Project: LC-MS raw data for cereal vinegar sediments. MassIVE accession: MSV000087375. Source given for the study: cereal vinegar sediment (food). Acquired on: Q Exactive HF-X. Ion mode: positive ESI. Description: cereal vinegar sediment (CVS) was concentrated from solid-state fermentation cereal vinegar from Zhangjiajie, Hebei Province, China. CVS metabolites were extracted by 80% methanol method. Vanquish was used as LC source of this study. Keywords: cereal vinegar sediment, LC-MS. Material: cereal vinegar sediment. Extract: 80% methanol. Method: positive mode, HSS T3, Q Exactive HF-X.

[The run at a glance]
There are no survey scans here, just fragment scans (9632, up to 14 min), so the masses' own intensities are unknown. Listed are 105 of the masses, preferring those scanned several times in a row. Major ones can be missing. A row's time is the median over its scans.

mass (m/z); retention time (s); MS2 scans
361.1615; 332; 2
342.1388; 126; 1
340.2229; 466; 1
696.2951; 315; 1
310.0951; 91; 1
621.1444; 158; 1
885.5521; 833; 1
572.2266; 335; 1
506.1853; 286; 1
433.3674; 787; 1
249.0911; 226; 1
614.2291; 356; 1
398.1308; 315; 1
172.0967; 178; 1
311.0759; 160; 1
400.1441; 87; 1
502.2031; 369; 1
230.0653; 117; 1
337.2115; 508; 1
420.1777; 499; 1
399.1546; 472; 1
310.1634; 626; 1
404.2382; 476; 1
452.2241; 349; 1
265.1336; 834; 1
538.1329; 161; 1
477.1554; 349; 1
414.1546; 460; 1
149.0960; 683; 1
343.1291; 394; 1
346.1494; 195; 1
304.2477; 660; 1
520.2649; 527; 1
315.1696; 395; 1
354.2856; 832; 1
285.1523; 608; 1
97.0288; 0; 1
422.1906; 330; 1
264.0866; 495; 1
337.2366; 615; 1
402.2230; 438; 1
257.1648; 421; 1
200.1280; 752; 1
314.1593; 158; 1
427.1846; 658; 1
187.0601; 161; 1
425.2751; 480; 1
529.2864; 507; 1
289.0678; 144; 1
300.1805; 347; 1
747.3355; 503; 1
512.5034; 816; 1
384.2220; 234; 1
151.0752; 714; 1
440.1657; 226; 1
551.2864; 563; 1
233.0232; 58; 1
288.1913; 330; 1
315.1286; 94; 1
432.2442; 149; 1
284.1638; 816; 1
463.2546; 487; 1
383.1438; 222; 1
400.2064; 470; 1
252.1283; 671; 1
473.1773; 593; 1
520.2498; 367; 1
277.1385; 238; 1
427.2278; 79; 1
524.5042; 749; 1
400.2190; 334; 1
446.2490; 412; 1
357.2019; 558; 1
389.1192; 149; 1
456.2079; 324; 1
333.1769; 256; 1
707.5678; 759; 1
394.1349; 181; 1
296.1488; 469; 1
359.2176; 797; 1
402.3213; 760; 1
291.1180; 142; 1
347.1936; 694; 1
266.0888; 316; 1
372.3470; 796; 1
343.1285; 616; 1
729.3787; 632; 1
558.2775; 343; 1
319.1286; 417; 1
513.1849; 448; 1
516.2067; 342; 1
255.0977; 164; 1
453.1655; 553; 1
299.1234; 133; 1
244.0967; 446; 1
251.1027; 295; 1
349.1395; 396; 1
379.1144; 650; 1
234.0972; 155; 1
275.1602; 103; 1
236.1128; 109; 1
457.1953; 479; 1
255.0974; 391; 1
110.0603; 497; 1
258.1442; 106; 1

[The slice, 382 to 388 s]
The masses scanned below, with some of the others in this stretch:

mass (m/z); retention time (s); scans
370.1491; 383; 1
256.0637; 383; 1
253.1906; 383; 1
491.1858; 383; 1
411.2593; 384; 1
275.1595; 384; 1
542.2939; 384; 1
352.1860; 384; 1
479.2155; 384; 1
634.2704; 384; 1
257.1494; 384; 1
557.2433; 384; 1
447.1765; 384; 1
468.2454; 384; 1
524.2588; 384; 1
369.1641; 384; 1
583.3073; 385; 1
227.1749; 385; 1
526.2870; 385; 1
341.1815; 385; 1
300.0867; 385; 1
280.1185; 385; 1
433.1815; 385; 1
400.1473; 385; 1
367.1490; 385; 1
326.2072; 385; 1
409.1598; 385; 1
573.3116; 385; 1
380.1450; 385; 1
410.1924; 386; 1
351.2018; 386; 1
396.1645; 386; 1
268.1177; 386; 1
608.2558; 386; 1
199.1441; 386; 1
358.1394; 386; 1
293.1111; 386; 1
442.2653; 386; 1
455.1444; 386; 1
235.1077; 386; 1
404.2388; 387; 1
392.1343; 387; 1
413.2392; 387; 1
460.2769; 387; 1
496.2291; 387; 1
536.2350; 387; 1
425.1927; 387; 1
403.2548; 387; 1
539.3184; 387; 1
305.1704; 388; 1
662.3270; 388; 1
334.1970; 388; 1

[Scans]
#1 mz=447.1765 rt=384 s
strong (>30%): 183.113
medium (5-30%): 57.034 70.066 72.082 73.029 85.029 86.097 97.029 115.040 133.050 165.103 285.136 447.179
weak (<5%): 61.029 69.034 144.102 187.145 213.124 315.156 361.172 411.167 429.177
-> Small ions: 165.103 C9H13N2O+, 133.050 C5H9O4+, 115.040 C5H7O3+, 97.029 C5H5O2+, 86.097 C5H12N+, 85.029 C4H5O2+, 73.029 C3H5O2+, 72.082 C4H10N+, 70.066 C4H8N+. Candidate ion formulas, none certain: C22H27N2O8+, score 0.18.

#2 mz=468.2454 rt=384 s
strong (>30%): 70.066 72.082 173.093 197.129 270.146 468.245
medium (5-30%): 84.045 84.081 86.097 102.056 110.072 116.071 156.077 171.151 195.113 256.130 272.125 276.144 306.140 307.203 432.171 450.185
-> Ion formula probably C21H34N5O7+. Another ion of the same compound would help confirm this. Confidence 0.51.
Peaks: 468.245 = C21H34N5O7+ precursor; 307.203 = C17H27N2O3+; 272.125 = C11H18N3O5+; 270.146 = C12H20N3O4+; 256.130 = C11H18N3O4+; 197.129 = C10H17N2O2+; 195.113 = C10H15N2O2+; 173.093 = C7H13N2O3+; 171.151 = C9H19N2O+; 156.077 = C6H10N3O2+; 116.071 = C5H10NO2+; 110.072 = C5H8N3+; 102.056 = C4H8NO2+; 86.097 = C5H12N+; 84.081 = C5H10N+; 84.045 = C4H6NO+; 72.082 = C4H10N+; 70.066 = C4H8N+

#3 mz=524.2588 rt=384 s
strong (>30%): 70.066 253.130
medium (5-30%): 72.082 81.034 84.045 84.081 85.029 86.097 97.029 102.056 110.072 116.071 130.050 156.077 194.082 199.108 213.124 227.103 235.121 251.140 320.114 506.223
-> Small ions: 156.077 C6H10N3O2+, 130.050 C5H8NO3+, 116.071 C5H10NO2+, 110.072 C5H8N3+, 102.056 C4H8NO2+, 97.029 C5H5O2+, 86.097 C5H12N+, 85.029 C4H5O2+, 84.081 C5H10N+, 84.045 C4H6NO+, 81.034 C5H5O+, 72.082 C4H10N+, 70.066 C4H8N+. Possible markers: 110.072 (histidine immonium), 86.097 (leucine or isoleucine immonium), 70.066 (proline immonium).

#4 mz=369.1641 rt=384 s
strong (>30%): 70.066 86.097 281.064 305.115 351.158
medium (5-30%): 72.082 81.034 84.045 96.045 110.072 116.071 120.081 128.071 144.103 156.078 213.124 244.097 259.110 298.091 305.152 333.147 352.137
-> Small ions: 156.078 C6H10N3O2+, 144.103 C7H14NO2+, 128.071 C6H10NO2+, 120.081 C8H10N+, 116.071 C5H10NO2+, 110.072 C5H8N3+, 96.045 C5H6NO+, 86.097 C5H12N+, 84.045 C4H6NO+, 81.034 C5H5O+, 70.066 C4H8N+. Possible markers: 110.072 (histidine immonium), 86.097 (leucine or isoleucine immonium), 84.045 (glutamate or glutamine fragment).

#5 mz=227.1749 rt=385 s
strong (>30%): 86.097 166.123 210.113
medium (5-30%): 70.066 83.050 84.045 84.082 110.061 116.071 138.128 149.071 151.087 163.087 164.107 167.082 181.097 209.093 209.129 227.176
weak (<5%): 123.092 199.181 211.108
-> Ion formula probably C12H23N2O2+. Confidence 0.56.
Peaks: 227.176 = C12H23N2O2+ precursor; 199.181 = C11H23N2O+; 166.123 = C10H16NO+; 164.107 = C10H14NO+; 138.128 = C9H16N+; 123.092 = C7H11N2+; 116.071 = C5H10NO2+; 110.061 = C6H8NO+; 86.097 = C5H12N+; 84.082 = C5H10N+; 84.045 = C4H6NO+; 83.050 = C5H7O+; 70.066 = C4H8N+

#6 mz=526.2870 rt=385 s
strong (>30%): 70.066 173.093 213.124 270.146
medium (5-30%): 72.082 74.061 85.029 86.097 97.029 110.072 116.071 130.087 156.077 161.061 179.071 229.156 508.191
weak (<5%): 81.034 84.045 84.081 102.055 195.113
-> Small ions: 173.093 C7H13N2O3+, 156.077 C6H10N3O2+, 130.087 C6H12NO2+, 116.071 C5H10NO2+, 110.072 C5H8N3+, 97.029 C5H5O2+, 86.097 C5H12N+, 85.029 C4H5O2+, 74.061 C3H8NO+, 70.066 C4H8N+. Possible markers: 110.072 (histidine immonium), 70.066 (proline immonium). Candidate ion formulas, none certain: C24H40N5O8+, score 0.13.

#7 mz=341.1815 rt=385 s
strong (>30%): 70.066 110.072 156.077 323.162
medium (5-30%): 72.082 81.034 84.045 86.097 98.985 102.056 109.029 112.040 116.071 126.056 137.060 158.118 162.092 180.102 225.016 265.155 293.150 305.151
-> Ion formula probably C15H25N4O5+. Confidence 0.56.
Peaks: 265.155 = C14H21N2O3+; 180.102 = C10H14NO2+; 162.092 = C10H12NO+; 158.118 = C8H16NO2+; 156.077 = C6H10N3O2+; 137.060 = C8H9O2+; 126.056 = C6H8NO2+; 116.071 = C5H10NO2+; 112.040 = C5H6NO2+; 110.072 = C5H8N3+; 109.029 = C6H5O2+; 102.056 = C4H8NO2+; 86.097 = C5H12N+; 84.045 = C4H6NO+; 81.034 = C5H5O+; 72.082 = C4H10N+; 70.066 = C4H8N+

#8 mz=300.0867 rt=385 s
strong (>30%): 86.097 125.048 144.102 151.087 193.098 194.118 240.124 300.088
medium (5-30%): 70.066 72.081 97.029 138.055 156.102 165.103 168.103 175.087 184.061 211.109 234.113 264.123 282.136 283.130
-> Small ions: 165.103 C9H13N2O+, 156.102 C8H14NO2+, 151.087 C8H11N2O+, 144.102 C7H14NO2+, 138.055 C7H8NO2+, 97.029 C5H5O2+, 86.097 C5H12N+, 72.081 C4H10N+, 70.066 C4H8N+. Possible markers: 86.097 (leucine or isoleucine immonium), 70.066 (proline immonium).

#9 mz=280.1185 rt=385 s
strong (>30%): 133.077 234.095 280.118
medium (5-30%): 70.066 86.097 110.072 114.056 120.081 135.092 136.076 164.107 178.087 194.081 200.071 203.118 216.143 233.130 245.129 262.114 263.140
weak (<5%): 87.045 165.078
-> Ion formula probably C14H18NO5+. A better scan would help confirm this.

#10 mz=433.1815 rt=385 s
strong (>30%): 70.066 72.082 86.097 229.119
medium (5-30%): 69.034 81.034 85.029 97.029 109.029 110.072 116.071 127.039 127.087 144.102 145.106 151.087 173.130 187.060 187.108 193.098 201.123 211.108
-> Candidate ion formulas, none certain: C18H29N2O10+, score 0.66. Assuming C18H29N2O10+: fragments: 229.119 C10H17N2O4+, 211.108 C10H15N2O3+, 193.098 C10H13N2O2+, 187.108 C8H15N2O3+, 187.060 C8H11O5+, 173.130 C8H17N2O2+, 151.087 C8H11N2O+, 144.102 C7H14NO2+, 127.087 C6H11N2O+, 127.039 C6H7O3+, 116.071 C5H10NO2+, 109.029 C6H5O2+, 97.029 C5H5O2+, 86.097 C5H12N+, 85.029 C4H5O2+, 81.034 C5H5O+, 72.082 C4H10N+, 70.066 C4H8N+, 69.034 C4H5O+.

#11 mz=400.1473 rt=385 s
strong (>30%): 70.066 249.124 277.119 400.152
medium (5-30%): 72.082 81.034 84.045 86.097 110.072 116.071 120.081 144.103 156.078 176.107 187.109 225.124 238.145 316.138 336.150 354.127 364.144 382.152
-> Ion formula probably C18H23N3NaO6+. Another ion of the same compound would help confirm this. Confidence 0.60.
Peaks: 400.152 = C18H23N3NaO6+ precursor; 277.119 = C14H17N2O4+; 249.124 = C13H17N2O3+; 238.145 = C13H20NO3+; 225.124 = C11H17N2O3+; 187.109 = C8H15N2O3+; 176.107 = C11H14NO+; 156.078 = C6H10N3O2+; 144.103 = C7H14NO2+; 120.081 = C8H10N+; 116.071 = C5H10NO2+; 110.072 = C5H8N3+; 86.097 = C5H12N+; 84.045 = C4H6NO+; 81.034 = C5H5O+; 72.082 = C4H10N+; 70.066 = C4H8N+

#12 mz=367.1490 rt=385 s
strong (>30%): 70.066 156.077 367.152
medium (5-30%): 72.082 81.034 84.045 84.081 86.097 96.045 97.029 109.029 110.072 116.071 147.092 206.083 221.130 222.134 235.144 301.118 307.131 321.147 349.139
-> Losses from the precursor: C2H4O2 to 307.131. Small ions: 156.077 C6H10N3O2+, 147.092 C9H11N2+, 116.071 C5H10NO2+, 110.072 C5H8N3+, 109.029 C6H5O2+, 97.029 C5H5O2+, 96.045 C5H6NO+, 86.097 C5H12N+, 84.081 C5H10N+, 84.045 C4H6NO+, 72.082 C4H10N+, 70.066 C4H8N+. Possible markers: 110.072 (histidine immonium), 86.097 (leucine or isoleucine immonium), 84.081 (lysine or pipecolate immonium).

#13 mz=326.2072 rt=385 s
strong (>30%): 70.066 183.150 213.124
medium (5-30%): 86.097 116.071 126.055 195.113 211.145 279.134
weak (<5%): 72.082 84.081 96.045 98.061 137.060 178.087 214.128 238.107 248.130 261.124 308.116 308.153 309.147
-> Tentatively Ile-Pro-Pro, CCC(C)C(N)C(=O)N1CCCC1C(=O)N1CCCC1C(=O)O or a related isomer (C16H27N3O4, [M+H]+). Confidence 0.55. Likely class: Polypeptides.
Peaks: 213.124 = C10H17N2O3+; 211.145 = C11H19N2O2+; 195.113 = C10H15N2O2+; 183.150 = C10H19N2O+; 126.055 = C6H8NO2+; 116.071 = C5H10NO2+; 98.061 = C5H8NO+; 86.097 = C5H12N+; 70.066 = C4H8N+

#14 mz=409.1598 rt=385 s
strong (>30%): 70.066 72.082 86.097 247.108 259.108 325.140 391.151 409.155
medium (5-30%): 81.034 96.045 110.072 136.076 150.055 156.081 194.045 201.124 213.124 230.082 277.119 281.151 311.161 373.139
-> Losses from the precursor: H2O to 391.151, C5H8O4 to 277.119, C6H10O5 to 247.108. Small ions: 136.076 C8H10NO+, 110.072 C5H8N3+, 96.045 C5H6NO+, 86.097 C5H12N+, 81.034 C5H5O+, 72.082 C4H10N+, 70.066 C4H8N+. Possible markers: 136.076 (tyrosine immonium), 110.072 (histidine immonium), 86.097 (leucine or isoleucine immonium).

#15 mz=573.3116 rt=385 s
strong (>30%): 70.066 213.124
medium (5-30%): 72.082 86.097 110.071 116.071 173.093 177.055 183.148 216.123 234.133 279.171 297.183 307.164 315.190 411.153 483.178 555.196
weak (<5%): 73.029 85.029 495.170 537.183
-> Small ions: 173.093 C7H13N2O3+, 116.071 C5H10NO2+, 86.097 C5H12N+, 72.082 C4H10N+, 70.066 C4H8N+. Possible markers: 70.066 (proline immonium).

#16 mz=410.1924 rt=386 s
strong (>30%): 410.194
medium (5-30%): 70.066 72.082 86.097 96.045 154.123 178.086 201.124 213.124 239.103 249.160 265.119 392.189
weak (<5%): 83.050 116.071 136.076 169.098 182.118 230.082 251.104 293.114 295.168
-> Small ions: 169.098 C8H13N2O2+, 154.123 C9H16NO+, 136.076 C8H10NO+, 116.071 C5H10NO2+, 96.045 C5H6NO+, 86.097 C5H12N+, 83.050 C5H7O+, 72.082 C4H10N+, 70.066 C4H8N+. Possible markers: 136.076 (tyrosine immonium), 86.097 (leucine or isoleucine immonium), 70.066 (proline immonium). Candidate ion formulas, none certain: C19H28N3O7+, score 0.21.

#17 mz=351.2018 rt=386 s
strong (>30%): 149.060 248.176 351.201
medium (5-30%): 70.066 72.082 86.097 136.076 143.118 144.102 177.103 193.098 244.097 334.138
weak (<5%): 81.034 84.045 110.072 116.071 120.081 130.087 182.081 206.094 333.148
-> Ion formula probably C17H27N4O4+. Confidence 0.53.
Peaks: 351.201 = C17H27N4O4+ precursor; 248.176 = C14H22N3O+; 244.097 = C14H14NO3+; 206.094 = C10H12N3O2+; 193.098 = C10H13N2O2+; 177.103 = C10H13N2O+; 149.060 = C9H9O2+; 144.102 = C7H14NO2+; 143.118 = C7H15N2O+; 136.076 = C8H10NO+; 130.087 = C6H12NO2+; 120.081 = C8H10N+; 86.097 = C5H12N+; 72.082 = C4H10N+; 70.066 = C4H8N+

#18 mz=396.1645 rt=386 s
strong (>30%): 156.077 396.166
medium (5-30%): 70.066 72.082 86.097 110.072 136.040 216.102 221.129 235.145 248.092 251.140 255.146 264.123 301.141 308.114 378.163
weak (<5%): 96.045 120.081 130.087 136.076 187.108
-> Losses from the precursor: C5H8O4 to 264.123, C2H8NO4P to 255.146, C6H12O6 to 216.102. Small ions: 156.077 C6H10N3O2+, 136.076 C8H10NO+, 130.087 C6H12NO2+, 120.081 C8H10N+, 110.072 C5H8N3+, 96.045 C5H6NO+, 86.097 C5H12N+, 72.082 C4H10N+, 70.066 C4H8N+. Possible markers: 110.072 (histidine immonium), 70.066 (proline immonium).

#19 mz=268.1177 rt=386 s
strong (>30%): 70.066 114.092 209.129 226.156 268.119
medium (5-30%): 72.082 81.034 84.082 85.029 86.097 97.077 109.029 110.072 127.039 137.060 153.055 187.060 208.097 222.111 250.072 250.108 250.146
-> Ion formula probably C13H18NO5+. Confidence 0.82.
Peaks: 268.119 = C13H18NO5+ precursor; 250.108 = C13H16NO4+; 208.097 = C11H14NO3+; 187.060 = C8H11O5+; 153.055 = C8H9O3+; 137.060 = C8H9O2+; 127.039 = C6H7O3+; 114.092 = C6H12NO+; 109.029 = C6H5O2+; 86.097 = C5H12N+; 85.029 = C4H5O2+; 84.082 = C5H10N+; 81.034 = C5H5O+; 72.082 = C4H10N+; 70.066 = C4H8N+

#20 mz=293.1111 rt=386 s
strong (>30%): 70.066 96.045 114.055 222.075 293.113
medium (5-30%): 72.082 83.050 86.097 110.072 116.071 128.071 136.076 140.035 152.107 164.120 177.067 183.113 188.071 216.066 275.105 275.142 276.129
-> Ion formula probably C14H17N2O5+. Confidence 0.72.
Peaks: 293.113 = C14H17N2O5+ precursor; 216.066 = C12H10NO3+; 188.071 = C11H10NO2+; 177.067 = C9H9N2O2+; 164.120 = C11H16O+•; 152.107 = C9H14NO+; 140.035 = C6H6NO3+; 136.076 = C8H10NO+; 128.071 = C6H10NO2+; 116.071 = C5H10NO2+; 114.055 = C5H8NO2+; 96.045 = C5H6NO+; 86.097 = C5H12N+; 83.050 = C5H7O+; 72.082 = C4H10N+; 70.066 = C4H8N+

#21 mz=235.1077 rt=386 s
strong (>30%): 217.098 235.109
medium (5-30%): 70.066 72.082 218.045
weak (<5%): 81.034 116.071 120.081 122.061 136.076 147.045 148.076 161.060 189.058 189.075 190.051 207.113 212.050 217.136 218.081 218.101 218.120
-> Ion formula C12H15N2O3+; adduct and structure open. Confidence 0.99.
Peaks: 235.109 = C12H15N2O3+ precursor; 217.098 = C12H13N2O2+; 147.045 = C9H7O2+; 136.076 = C8H10NO+; 116.071 = C5H10NO2+; 72.082 = C4H10N+; 70.066 = C4H8N+

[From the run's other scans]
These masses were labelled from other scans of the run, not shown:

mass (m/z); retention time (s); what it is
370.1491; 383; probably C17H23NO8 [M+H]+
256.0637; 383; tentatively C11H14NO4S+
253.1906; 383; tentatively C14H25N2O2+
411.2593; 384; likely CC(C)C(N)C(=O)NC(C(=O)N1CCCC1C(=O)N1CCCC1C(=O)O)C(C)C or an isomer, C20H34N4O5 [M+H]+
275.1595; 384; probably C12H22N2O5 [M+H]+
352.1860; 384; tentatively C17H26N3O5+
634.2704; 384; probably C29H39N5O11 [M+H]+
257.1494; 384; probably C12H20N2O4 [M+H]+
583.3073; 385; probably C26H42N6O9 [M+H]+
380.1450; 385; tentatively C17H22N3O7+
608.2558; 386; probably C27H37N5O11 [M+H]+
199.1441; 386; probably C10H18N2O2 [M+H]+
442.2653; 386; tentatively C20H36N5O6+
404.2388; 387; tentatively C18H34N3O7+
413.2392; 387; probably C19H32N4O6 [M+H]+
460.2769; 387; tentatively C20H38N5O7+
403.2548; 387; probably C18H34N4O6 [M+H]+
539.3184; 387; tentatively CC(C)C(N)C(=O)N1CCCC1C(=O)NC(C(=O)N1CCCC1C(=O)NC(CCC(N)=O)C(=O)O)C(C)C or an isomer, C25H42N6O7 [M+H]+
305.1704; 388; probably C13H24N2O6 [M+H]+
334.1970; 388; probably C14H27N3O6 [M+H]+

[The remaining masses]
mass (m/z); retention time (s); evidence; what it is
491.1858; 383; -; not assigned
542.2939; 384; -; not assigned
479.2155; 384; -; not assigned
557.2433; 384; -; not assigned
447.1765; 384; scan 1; not assigned
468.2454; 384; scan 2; tentatively C21H34N5O7+
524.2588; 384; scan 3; not assigned
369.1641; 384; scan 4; not assigned
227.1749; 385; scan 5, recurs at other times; tentatively C12H23N2O2+ (perhaps background, or a peak's tail)
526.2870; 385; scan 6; not assigned
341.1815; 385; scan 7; tentatively C15H25N4O5+
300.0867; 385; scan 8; not assigned
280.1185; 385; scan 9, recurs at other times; tentatively C14H18NO5+ (perhaps background, or a peak's tail)
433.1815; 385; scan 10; not assigned
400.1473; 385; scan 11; tentatively C18H23N3NaO6+
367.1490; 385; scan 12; not assigned
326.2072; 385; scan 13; tentatively Ile-Pro-Pro or an isomer, C16H27N3O4 [M+H]+
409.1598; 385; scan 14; not assigned
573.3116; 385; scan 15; not assigned
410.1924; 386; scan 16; not assigned
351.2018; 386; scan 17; tentatively C17H27N4O4+
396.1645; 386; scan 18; not assigned
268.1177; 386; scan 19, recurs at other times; tentatively C13H18NO5+ (perhaps background, or a peak's tail)
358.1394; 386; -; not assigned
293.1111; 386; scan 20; tentatively C14H17N2O5+
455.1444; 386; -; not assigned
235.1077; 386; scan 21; C12H15N2O3+
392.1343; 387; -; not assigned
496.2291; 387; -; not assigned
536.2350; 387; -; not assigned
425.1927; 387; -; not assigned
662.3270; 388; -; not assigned